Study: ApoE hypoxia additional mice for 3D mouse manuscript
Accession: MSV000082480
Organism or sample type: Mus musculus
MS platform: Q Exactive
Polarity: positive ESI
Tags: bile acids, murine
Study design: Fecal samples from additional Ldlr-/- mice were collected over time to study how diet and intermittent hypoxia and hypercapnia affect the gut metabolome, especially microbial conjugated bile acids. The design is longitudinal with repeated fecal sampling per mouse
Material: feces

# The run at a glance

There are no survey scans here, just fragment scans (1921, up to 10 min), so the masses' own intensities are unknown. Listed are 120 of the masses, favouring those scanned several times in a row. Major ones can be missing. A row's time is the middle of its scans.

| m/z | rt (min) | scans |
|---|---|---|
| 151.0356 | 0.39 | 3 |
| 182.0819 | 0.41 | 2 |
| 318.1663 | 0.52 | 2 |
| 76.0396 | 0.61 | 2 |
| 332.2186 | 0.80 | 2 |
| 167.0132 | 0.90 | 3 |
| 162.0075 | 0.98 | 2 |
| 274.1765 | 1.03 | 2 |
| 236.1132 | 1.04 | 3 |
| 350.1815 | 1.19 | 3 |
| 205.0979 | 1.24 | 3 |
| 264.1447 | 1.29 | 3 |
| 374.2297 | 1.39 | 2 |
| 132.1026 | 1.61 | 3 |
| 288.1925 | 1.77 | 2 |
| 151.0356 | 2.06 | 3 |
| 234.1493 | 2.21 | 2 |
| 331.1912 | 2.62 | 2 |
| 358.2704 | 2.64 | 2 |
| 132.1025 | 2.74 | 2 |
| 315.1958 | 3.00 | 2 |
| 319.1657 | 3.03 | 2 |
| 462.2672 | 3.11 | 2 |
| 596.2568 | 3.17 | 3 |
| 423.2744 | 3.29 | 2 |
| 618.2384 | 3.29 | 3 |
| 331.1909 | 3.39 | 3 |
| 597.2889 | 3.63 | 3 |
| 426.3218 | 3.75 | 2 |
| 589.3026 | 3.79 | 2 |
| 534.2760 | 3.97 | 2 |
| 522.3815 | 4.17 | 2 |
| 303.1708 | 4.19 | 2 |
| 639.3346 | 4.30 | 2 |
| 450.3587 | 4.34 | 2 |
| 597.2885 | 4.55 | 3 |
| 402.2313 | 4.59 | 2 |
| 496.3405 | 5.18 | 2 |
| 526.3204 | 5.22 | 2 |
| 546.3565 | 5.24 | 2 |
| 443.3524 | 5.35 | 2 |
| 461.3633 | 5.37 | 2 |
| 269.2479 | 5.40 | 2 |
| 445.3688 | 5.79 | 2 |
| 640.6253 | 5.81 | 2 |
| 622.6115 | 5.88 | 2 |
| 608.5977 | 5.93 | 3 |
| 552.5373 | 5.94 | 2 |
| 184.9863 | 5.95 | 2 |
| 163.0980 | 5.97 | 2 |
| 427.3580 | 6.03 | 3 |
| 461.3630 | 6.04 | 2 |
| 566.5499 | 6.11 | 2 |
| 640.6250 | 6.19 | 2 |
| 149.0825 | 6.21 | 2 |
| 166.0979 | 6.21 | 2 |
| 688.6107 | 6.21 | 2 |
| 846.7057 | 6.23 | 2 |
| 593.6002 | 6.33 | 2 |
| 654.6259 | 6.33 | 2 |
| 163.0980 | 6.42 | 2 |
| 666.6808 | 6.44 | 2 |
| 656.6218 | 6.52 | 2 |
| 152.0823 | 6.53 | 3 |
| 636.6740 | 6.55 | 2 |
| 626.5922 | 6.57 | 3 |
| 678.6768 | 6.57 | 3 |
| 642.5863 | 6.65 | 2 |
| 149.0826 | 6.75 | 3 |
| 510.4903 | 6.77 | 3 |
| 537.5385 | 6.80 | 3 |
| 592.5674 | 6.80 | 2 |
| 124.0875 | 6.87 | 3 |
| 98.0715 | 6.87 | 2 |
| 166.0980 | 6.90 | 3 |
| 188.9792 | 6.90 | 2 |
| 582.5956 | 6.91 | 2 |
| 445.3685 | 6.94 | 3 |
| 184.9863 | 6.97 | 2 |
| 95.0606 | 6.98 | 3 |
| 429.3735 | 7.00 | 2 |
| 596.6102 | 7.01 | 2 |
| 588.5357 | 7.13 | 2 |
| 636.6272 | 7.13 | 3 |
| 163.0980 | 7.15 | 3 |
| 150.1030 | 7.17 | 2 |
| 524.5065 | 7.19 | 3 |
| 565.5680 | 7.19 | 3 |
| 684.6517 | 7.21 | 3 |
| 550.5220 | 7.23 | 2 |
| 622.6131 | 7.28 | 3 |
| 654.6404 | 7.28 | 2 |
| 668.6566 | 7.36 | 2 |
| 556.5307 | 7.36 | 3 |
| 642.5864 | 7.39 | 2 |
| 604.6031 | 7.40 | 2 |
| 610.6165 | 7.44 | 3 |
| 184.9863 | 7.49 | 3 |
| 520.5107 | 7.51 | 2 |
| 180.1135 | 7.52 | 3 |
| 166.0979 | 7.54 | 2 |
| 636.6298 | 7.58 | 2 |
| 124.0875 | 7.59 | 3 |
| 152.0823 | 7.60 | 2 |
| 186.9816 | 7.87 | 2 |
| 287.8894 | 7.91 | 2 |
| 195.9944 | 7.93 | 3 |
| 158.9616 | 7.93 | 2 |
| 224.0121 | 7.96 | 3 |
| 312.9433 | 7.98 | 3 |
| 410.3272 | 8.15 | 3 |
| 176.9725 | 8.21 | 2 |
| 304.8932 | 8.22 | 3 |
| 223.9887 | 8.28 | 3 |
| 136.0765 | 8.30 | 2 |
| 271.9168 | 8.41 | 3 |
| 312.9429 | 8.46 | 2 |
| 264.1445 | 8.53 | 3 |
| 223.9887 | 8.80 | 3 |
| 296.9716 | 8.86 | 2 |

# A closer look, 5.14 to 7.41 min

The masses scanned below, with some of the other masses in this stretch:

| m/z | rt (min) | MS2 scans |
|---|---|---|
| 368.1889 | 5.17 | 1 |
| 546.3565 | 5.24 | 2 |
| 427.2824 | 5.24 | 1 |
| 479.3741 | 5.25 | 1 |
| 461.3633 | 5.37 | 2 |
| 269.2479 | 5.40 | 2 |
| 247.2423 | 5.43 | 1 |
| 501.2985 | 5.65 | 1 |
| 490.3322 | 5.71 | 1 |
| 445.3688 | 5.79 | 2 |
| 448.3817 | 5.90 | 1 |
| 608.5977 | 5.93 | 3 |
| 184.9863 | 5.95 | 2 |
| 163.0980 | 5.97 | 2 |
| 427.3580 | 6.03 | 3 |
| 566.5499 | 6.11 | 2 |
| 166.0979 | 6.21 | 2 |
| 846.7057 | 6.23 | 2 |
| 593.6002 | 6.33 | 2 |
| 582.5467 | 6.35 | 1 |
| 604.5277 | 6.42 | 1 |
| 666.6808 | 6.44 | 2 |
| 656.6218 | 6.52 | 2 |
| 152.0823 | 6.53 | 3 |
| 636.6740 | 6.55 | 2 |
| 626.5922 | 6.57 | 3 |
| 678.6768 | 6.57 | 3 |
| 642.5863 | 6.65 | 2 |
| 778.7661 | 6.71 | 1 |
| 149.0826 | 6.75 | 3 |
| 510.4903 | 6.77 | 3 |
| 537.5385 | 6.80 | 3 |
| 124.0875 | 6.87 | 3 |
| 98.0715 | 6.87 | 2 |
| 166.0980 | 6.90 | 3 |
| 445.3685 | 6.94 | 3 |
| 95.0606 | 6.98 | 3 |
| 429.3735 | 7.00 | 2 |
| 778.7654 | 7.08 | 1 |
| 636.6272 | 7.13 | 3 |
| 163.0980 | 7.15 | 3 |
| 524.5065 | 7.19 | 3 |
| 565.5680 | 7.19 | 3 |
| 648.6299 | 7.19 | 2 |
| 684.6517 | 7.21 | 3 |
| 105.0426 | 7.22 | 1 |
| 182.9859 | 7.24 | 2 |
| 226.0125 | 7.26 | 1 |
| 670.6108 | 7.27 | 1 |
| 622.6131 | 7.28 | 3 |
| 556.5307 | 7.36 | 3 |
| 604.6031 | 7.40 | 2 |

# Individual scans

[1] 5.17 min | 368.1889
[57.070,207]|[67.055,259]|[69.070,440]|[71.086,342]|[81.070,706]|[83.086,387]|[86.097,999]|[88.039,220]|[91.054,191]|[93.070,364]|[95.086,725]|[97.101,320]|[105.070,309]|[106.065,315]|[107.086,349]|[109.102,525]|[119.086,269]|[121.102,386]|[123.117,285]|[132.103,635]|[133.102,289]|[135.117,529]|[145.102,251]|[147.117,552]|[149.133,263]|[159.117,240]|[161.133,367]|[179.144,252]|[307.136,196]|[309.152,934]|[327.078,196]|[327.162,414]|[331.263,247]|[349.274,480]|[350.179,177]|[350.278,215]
Formula candidates: C19H30NO4S+, score 0.86. The first would be C19H29NO4S as [M+H]+. Assuming C19H30NO4S+: peaks explained: 350.179 C19H28NO3S+, 327.162 C17H27O4S+, 309.152 C17H25O3S+, 307.136 C17H23O3S+, 179.144 C12H19O+, 161.133 C12H17+, 159.117 C12H15+, 149.133 C11H17+, 147.117 C11H15+, 145.102 C11H13+, 135.117 C10H15+, 133.102 C10H13+, 132.103 C6H14NO2+, 123.117 C9H15+, 121.102 C9H13+, 119.086 C9H11+, 109.102 C8H13+, 107.086 C8H11+, 106.065 C7H8N+, 105.070 C8H9+, 97.101 C7H13+, 95.086 C7H11+, 93.070 C7H9+, 91.054 C7H7+, 88.039 C3H6NO2+, 86.097 C5H12N+, 83.086 C6H11+, 81.070 C6H9+, 71.086 C5H11+, 69.070 C5H9+, 67.055 C5H7+, 57.070 C4H9+. Losses from the precursor: H2O to 350.179.

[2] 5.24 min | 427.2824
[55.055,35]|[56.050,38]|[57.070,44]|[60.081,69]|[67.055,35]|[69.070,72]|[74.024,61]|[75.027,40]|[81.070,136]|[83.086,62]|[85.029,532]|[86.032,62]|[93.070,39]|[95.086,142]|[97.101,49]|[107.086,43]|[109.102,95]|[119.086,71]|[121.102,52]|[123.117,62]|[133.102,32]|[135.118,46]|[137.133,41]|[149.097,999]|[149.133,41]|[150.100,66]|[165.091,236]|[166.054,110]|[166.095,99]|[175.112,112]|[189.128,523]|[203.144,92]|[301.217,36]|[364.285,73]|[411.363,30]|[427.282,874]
[M+Na]+ of C25H40O4; probably methyl (3alpha)-3-hydroxy-12-oxocholan-24-oate, COC(=O)CCC(C)C1CCC2C3CCC4CC(O)CCC4(C)C3CC(=O)C12C or a near isomer. Estimated probability 0.74. Likely class: Steroids and steroid derivatives. This ion alone may not settle the call.
Peak assignments: 57.070 = C4H9+ | 69.070 = C5H9+ | 81.070 = C6H9+ | 83.086 = C6H11+ | 85.029 = C4H5O2+ | 95.086 = C7H11+ | 97.101 = C7H13+ | 107.086 = C8H11+ | 109.102 = C8H13+ | 119.086 = C9H11+ | 121.102 = C9H13+ | 123.117 = C9H15+ | 135.118 = C10H15+ | 137.133 = C10H17+ | 149.097 = C10H13O+ | 149.133 = C11H17+ | 165.091 = C10H13O2+ | 175.112 = C12H15O+ | 189.128 = C13H17O+ | 203.144 = C14H19O+ | 427.282 = precursor

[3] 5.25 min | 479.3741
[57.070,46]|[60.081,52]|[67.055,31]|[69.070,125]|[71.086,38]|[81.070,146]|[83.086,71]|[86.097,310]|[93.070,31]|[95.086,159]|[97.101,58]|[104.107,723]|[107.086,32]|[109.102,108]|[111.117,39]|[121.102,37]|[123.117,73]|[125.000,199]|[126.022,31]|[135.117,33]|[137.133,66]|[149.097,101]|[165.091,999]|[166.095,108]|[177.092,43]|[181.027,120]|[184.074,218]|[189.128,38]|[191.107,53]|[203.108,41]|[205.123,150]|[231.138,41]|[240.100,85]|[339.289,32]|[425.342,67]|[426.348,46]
Low-mass fragments fit 149.097 C10H13O+, 137.133 C10H17+, 123.117 C9H15+, 109.102 C8H13+, 104.107 C5H14NO+, 97.101 C7H13+, 95.086 C7H11+, 86.097 C5H12N+, 83.086 C6H11+, 81.070 C6H9+, 69.070 C5H9+, 60.081 C3H10N+. Possible markers: 104.107 (choline).

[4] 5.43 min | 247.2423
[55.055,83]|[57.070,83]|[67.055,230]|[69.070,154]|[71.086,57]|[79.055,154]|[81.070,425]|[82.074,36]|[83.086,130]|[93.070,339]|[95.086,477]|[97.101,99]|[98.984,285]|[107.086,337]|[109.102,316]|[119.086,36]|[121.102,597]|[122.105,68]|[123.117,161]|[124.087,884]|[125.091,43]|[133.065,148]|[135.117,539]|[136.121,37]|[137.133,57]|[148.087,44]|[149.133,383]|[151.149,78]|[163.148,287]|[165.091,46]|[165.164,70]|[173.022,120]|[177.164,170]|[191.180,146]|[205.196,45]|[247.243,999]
Ion formula C18H31+; adduct and structure open. Estimated probability 1.00.
Peak assignments: 55.055 = C4H7+ (loss of C14H24) | 57.070 = C4H9+ (loss of C14H22) | 67.055 = C5H7+ (loss of C13H24) | 69.070 = C5H9+ (loss of C13H22) | 71.086 = C5H11+ (loss of C13H20) | 79.055 = C6H7+ (loss of C12H24) | 81.070 = C6H9+ (loss of C12H22) | 83.086 = C6H11+ (loss of C12H20) | 93.070 = C7H9+ (loss of C11H22) | 95.086 = C7H11+ (loss of C11H20) | 97.101 = C7H13+ (loss of C11H18) | 107.086 = C8H11+ (loss of C10H20) | 109.102 = C8H13+ (loss of C10H18) | 119.086 = C9H11+ (loss of C9H20) | 121.102 = C9H13+ (loss of C9H18) | 123.117 = C9H15+ (loss of C9H16) | 135.117 = C10H15+ (loss of C8H16) | 137.133 = C10H17+ (loss of C8H14) | 149.133 = C11H17+ (loss of C7H14) | 151.149 = C11H19+ (loss of C7H12) | 163.148 = C12H19+ (loss of C6H12) | 165.164 = C12H21+ (loss of C6H10) | 177.164 = C13H21+ (loss of C5H10) | 191.180 = C14H23+ (loss of C4H8) | 205.196 = C15H25+ (loss of C3H6) | 247.243 = precursor

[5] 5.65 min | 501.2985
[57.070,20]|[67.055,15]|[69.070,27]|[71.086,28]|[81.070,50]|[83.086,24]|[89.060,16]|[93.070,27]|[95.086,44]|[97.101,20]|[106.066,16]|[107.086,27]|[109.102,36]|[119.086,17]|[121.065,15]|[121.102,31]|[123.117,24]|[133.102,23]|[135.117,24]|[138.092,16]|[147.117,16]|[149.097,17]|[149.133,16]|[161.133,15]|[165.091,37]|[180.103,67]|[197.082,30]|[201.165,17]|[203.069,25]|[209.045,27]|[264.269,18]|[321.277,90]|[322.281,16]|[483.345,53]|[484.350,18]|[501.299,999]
Low-mass fragments fit 161.133 C12H17+, 149.133 C11H17+, 149.097 C10H13O+, 147.117 C11H15+, 138.092 C8H12NO+, 135.117 C10H15+, 133.102 C10H13+, 123.117 C9H15+, 121.102 C9H13+, 121.065 C8H9O+, 119.086 C9H11+, 109.102 C8H13+, 107.086 C8H11+, 106.066 C7H8N+, 97.101 C7H13+, 95.086 C7H11+, 93.070 C7H9+, 89.060 C4H9O2+, 83.086 C6H11+, 81.070 C6H9+, 71.086 C5H11+, 69.070 C5H9+, 67.055 C5H7+, 57.070 C4H9+. Possible markers: 89.060 (polyethylene glycol unit).

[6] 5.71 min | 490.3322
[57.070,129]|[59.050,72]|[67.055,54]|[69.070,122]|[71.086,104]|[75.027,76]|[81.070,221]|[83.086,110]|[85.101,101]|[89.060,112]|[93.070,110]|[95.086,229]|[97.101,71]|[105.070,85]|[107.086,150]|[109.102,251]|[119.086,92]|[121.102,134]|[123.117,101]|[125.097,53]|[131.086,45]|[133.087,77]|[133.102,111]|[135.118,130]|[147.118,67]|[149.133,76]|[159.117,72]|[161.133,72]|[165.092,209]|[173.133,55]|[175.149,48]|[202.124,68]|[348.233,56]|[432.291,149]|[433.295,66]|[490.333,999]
Low-mass fragments fit 173.133 C13H17+, 161.133 C12H17+, 159.117 C12H15+, 149.133 C11H17+, 147.118 C11H15+, 135.118 C10H15+, 133.102 C10H13+, 133.087 C6H13O3+, 131.086 C10H11+, 125.097 C8H13O+, 123.117 C9H15+, 121.102 C9H13+, 119.086 C9H11+, 109.102 C8H13+, 107.086 C8H11+, 105.070 C8H9+, 97.101 C7H13+, 95.086 C7H11+, 93.070 C7H9+, 89.060 C4H9O2+, 85.101 C6H13+, 83.086 C6H11+, 81.070 C6H9+, 71.086 C5H11+, 69.070 C5H9+, 67.055 C5H7+, 59.050 C3H7O+, 57.070 C4H9+. Possible markers: 133.087 (polyethylene glycol unit), 89.060 (polyethylene glycol unit).

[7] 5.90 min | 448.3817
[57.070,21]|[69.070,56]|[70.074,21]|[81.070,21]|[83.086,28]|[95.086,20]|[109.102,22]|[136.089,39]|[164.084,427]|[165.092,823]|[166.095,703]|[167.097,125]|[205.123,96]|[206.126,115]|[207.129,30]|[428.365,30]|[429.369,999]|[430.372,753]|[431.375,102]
Losses from the precursor: H2O to 430.372. Low-mass fragments fit 165.092 C10H13O2+, 69.070 C5H9+.

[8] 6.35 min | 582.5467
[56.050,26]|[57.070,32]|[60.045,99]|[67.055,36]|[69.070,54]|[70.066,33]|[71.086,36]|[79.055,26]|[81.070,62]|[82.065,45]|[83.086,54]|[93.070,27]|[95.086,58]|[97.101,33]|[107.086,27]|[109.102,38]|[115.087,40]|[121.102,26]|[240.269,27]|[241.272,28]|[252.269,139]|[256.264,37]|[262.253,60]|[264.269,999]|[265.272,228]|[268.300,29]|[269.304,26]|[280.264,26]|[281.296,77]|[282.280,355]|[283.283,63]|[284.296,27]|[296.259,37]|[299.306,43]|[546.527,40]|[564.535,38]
[M+H]+ of Cer 36:1;O3, C36H71NO4. Estimated probability 0.92.
Peak assignments: 60.045 = C2H6NO+ | 69.070 = C5H9+ | 81.070 = C6H9+ | 82.065 = C5H8N+ | 83.086 = C6H11+ | 95.086 = C7H11+ | 252.269 = C17H34N+ | 262.253 = C18H32N+ | 264.269 = C18H34N+ | 282.280 = C18H36NO+ | 546.527 = C36H68NO2+ (loss of 2 H2O)

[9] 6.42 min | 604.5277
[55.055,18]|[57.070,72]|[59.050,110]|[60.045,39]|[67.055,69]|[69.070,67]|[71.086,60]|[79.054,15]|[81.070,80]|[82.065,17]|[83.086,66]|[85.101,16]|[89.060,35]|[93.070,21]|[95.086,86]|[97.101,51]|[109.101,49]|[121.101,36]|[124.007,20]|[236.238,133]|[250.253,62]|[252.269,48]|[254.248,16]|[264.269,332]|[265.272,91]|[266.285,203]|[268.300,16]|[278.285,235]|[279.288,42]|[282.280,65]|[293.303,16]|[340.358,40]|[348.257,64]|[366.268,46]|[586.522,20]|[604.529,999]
Elutes with scan 8, and together they fit one molecule, C36H71NO4, as [M+H]+ there and [M+Na]+ here. Without that clue: Low-mass fragments fit 121.101 C9H13+, 109.101 C8H13+, 97.101 C7H13+, 95.086 C7H11+, 93.070 C7H9+, 89.060 C4H9O2+, 83.086 C6H11+, 82.065 C5H8N+, 81.070 C6H9+, 71.086 C5H11+, 69.070 C5H9+, 67.055 C5H7+, 60.045 C2H6NO+, 59.050 C3H7O+, 57.070 C4H9+, 55.055 C4H7+.

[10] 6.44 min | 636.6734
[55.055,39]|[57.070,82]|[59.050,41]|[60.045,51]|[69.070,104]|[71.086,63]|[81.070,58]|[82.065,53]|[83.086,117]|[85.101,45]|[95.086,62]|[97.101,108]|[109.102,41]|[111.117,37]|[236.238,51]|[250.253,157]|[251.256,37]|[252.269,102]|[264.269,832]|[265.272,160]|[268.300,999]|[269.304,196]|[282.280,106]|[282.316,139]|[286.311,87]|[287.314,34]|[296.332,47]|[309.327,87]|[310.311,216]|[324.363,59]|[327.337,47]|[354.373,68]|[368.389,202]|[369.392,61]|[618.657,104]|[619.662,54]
Low-mass fragments fit 97.101 C7H13+, 95.086 C7H11+, 83.086 C6H11+, 82.065 C5H8N+, 81.070 C6H9+, 71.086 C5H11+, 69.070 C5H9+, 60.045 C2H6NO+, 57.070 C4H9+.

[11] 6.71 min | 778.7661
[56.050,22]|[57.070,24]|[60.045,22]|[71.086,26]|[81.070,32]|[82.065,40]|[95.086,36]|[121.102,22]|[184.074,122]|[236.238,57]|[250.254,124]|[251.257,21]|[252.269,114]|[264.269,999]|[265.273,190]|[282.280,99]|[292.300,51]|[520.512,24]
Best ion formula, uncertain: C50H100NO4+. Estimated probability 0.52.
Peak assignments: 82.065 = C5H8N+ | 236.238 = C16H30N+ | 250.254 = C17H32N+ | 252.269 = C17H34N+ | 264.269 = C18H34N+ | 282.280 = C18H36NO+ | 292.300 = C20H38N+

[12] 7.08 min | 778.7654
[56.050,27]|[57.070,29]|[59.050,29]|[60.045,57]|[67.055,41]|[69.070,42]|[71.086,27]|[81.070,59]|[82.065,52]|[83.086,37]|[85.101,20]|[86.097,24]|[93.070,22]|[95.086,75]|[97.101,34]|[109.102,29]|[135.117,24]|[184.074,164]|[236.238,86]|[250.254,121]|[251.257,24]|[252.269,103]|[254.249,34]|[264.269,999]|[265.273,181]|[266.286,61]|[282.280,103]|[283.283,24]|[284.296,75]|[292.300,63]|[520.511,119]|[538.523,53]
Best ion formula, uncertain: C50H100NO4+. Estimated probability 0.52.
Peak assignments: 60.045 = C2H6NO+ | 67.055 = C5H7+ | 69.070 = C5H9+ | 81.070 = C6H9+ | 82.065 = C5H8N+ | 95.086 = C7H11+ | 236.238 = C16H30N+ | 250.254 = C17H32N+ | 252.269 = C17H34N+ | 264.269 = C18H34N+ | 266.286 = C18H36N+ | 282.280 = C18H36NO+ | 284.296 = C18H38NO+ | 292.300 = C20H38N+ | 520.511 = C34H66NO2+ | 538.523 = C34H68NO3+

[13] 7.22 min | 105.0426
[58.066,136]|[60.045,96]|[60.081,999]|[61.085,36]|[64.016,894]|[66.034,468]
Ion formula C4H6N2Na+; adduct and structure open. This ion alone may not settle the call. Estimated probability 0.96.
Peak assignments: 64.016 = C2H3NNa+ (loss of C2H3N) | 66.034 = C4H4N+ (loss of H2NNa)

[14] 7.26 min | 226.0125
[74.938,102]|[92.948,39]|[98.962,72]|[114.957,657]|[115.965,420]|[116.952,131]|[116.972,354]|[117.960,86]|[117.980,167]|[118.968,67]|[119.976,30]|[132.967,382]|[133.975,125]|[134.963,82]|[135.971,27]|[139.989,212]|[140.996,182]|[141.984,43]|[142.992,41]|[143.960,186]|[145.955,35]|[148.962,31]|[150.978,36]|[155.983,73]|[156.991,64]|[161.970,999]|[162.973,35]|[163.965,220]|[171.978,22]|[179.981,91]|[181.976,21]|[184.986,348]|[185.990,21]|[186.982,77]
Reads as inorganic or metal-containing ion. Estimated probability 0.80.

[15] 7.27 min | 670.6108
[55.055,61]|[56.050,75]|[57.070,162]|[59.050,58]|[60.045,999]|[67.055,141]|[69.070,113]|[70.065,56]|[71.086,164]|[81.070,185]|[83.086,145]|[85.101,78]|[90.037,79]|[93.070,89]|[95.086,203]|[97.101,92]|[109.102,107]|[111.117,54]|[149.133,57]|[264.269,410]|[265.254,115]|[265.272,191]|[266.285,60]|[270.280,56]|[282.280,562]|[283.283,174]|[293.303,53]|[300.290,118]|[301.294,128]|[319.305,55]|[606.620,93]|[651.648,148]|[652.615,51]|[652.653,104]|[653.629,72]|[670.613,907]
A weak lead: Cer 42:2;O2, C42H81NO3, [M+Na]+. This ion alone may not settle the call. Estimated probability 0.56.
Peak assignments: 55.055 = C4H7+ | 56.050 = C3H6N+ | 57.070 = C4H9+ | 59.050 = C3H7O+ | 60.045 = C2H6NO+ | 67.055 = C5H7+ | 69.070 = C5H9+ | 70.065 = C4H8N+ | 71.086 = C5H11+ | 81.070 = C6H9+ | 83.086 = C6H11+ | 85.101 = C6H13+ | 93.070 = C7H9+ | 95.086 = C7H11+ | 97.101 = C7H13+ | 109.102 = C8H13+ | 111.117 = C8H15+ | 149.133 = C11H17+ | 264.269 = C18H34N+ | 265.254 = C18H33O+ | 266.285 = C18H36N+ | 270.280 = C17H36NO+ | 282.280 = C18H36NO+ | 300.290 = C18H38NO2+ | 606.620 = C40H80NO2+ (loss of C2HNaO) | 670.613 = precursor

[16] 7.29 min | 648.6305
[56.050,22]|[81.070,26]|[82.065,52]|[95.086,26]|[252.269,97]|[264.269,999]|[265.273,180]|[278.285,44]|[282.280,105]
Comes out with scan 15, and the two masses fit one molecule, C42H81NO3, as [M+Na]+ there and [M+H]+ here. Cer 18:1;O2/24:1, C42H81NO3, [M+H]+; ceramide by its class-specific fragments.
Peak assignments: 82.065 = C5H8N+ | 252.269 = C17H34N+ | 264.269 = C18H34N+ | 278.285 = C19H36N+ | 282.280 = C18H36NO+

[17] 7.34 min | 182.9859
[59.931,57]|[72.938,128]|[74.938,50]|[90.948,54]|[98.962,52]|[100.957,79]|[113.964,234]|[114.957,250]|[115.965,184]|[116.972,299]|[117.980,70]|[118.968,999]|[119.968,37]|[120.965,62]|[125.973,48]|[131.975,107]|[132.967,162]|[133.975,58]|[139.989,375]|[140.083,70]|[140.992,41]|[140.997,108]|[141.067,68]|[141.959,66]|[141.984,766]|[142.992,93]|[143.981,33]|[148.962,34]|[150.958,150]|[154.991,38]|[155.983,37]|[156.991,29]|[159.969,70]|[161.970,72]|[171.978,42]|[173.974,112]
Reads as inorganic or metal-containing ion. Estimated probability 0.80.

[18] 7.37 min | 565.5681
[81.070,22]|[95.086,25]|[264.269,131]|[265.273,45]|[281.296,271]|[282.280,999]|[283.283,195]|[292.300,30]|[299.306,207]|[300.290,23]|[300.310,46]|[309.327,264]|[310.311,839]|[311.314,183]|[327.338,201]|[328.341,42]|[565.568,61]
[M+H]+ of C36H72N2O2; probably N-[2-(hexadecanoylamino)ethyl]octadecanamide, CCCCCCCCCCCCCCCCCC(=O)NCCNC(=O)CCCCCCCCCCCCCCC or a near isomer. Estimated probability 0.73. Likely class: Fatty Acyls.
Peak assignments: 264.269 = C18H34N+ | 281.296 = C18H37N2+ | 282.280 = C18H36NO+ | 299.306 = C18H39N2O+ | 309.327 = C20H41N2+ | 310.311 = C20H40NO+ | 327.338 = C20H43N2O+ | 565.568 = precursor

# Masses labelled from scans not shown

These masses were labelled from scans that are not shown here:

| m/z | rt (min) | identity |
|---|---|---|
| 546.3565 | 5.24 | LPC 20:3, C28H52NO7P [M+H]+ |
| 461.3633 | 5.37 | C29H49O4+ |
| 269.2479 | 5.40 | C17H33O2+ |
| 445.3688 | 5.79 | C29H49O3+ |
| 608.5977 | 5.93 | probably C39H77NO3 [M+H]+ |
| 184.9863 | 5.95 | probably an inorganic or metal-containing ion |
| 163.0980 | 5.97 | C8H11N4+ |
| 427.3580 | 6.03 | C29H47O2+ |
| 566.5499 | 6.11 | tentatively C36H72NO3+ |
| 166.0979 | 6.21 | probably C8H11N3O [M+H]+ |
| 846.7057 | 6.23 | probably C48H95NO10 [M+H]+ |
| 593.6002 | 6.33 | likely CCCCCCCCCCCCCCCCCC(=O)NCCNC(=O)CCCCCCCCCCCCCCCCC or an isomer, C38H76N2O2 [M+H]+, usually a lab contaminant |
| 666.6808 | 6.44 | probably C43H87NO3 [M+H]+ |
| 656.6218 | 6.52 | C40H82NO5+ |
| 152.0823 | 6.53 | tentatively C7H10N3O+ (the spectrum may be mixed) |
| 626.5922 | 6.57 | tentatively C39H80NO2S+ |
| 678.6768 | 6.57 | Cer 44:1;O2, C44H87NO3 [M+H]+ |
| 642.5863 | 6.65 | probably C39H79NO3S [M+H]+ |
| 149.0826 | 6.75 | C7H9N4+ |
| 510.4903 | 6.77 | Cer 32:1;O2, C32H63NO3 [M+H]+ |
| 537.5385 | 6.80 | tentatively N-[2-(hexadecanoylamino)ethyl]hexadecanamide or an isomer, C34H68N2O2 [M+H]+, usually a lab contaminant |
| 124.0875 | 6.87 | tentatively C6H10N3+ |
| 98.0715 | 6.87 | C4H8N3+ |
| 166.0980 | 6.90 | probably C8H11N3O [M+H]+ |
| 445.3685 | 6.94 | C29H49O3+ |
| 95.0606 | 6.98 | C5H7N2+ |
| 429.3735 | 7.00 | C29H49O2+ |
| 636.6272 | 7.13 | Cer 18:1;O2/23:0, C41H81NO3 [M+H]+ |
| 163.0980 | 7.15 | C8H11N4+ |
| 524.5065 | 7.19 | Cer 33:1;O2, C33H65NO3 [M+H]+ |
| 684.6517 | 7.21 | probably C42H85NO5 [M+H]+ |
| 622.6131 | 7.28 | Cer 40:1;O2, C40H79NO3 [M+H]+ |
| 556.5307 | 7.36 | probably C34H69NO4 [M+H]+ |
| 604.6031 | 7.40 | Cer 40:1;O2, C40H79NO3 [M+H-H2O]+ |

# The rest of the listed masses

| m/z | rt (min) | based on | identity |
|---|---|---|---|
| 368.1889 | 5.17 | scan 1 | not assigned |
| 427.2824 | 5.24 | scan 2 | likely methyl (3alpha)-3-hydroxy-12-oxocholan-24-oate or an isomer, C25H40O4 [M+Na]+ |
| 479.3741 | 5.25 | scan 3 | not assigned |
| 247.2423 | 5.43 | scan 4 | C18H31+ |
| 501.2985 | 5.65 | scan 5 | not assigned |
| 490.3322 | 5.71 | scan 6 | not assigned |
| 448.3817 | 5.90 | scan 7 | not assigned |
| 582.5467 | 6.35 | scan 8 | Cer 36:1;O3, C36H71NO4 [M+H]+ |
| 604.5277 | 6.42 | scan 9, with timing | probably [M+Na]+ of the molecule that gives 582.5467 (Cer 36:1;O3) |
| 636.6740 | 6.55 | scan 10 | not assigned |
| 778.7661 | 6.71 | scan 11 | tentatively C50H100NO4+ |
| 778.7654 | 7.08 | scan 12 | tentatively C50H100NO4+ |
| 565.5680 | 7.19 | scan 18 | likely N-[2-(hexadecanoylamino)ethyl]octadecanamide or an isomer, C36H72N2O2 [M+H]+, usually a lab contaminant |
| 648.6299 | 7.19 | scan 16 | Cer 18:1;O2/24:1, C42H81NO3 [M+H]+ |
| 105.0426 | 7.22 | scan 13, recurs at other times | probably C4H6N2Na+ (perhaps background, or a peak's tail) |
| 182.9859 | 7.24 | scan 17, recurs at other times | probably an inorganic or metal-containing ion (perhaps background, or a peak's tail) |
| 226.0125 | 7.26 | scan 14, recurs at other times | probably an inorganic or metal-containing ion (perhaps background, or a peak's tail) |
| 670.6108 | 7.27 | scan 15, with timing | probably [M+Na]+ of the molecule that gives 648.6299 (Cer 18:1;O2/24:1) |

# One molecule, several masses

- At 6.35 min, 2 masses probably come from one molecule, Cer 36:1;O3 (C36H71NO4): 582.5467 [M+H]+ and 604.5277 [M+Na]+.
- At 7.19 min, 2 masses probably come from one molecule, Cer 18:1;O2/24:1 (C42H81NO3): 648.6299 [M+H]+ and 670.6108 [M+Na]+.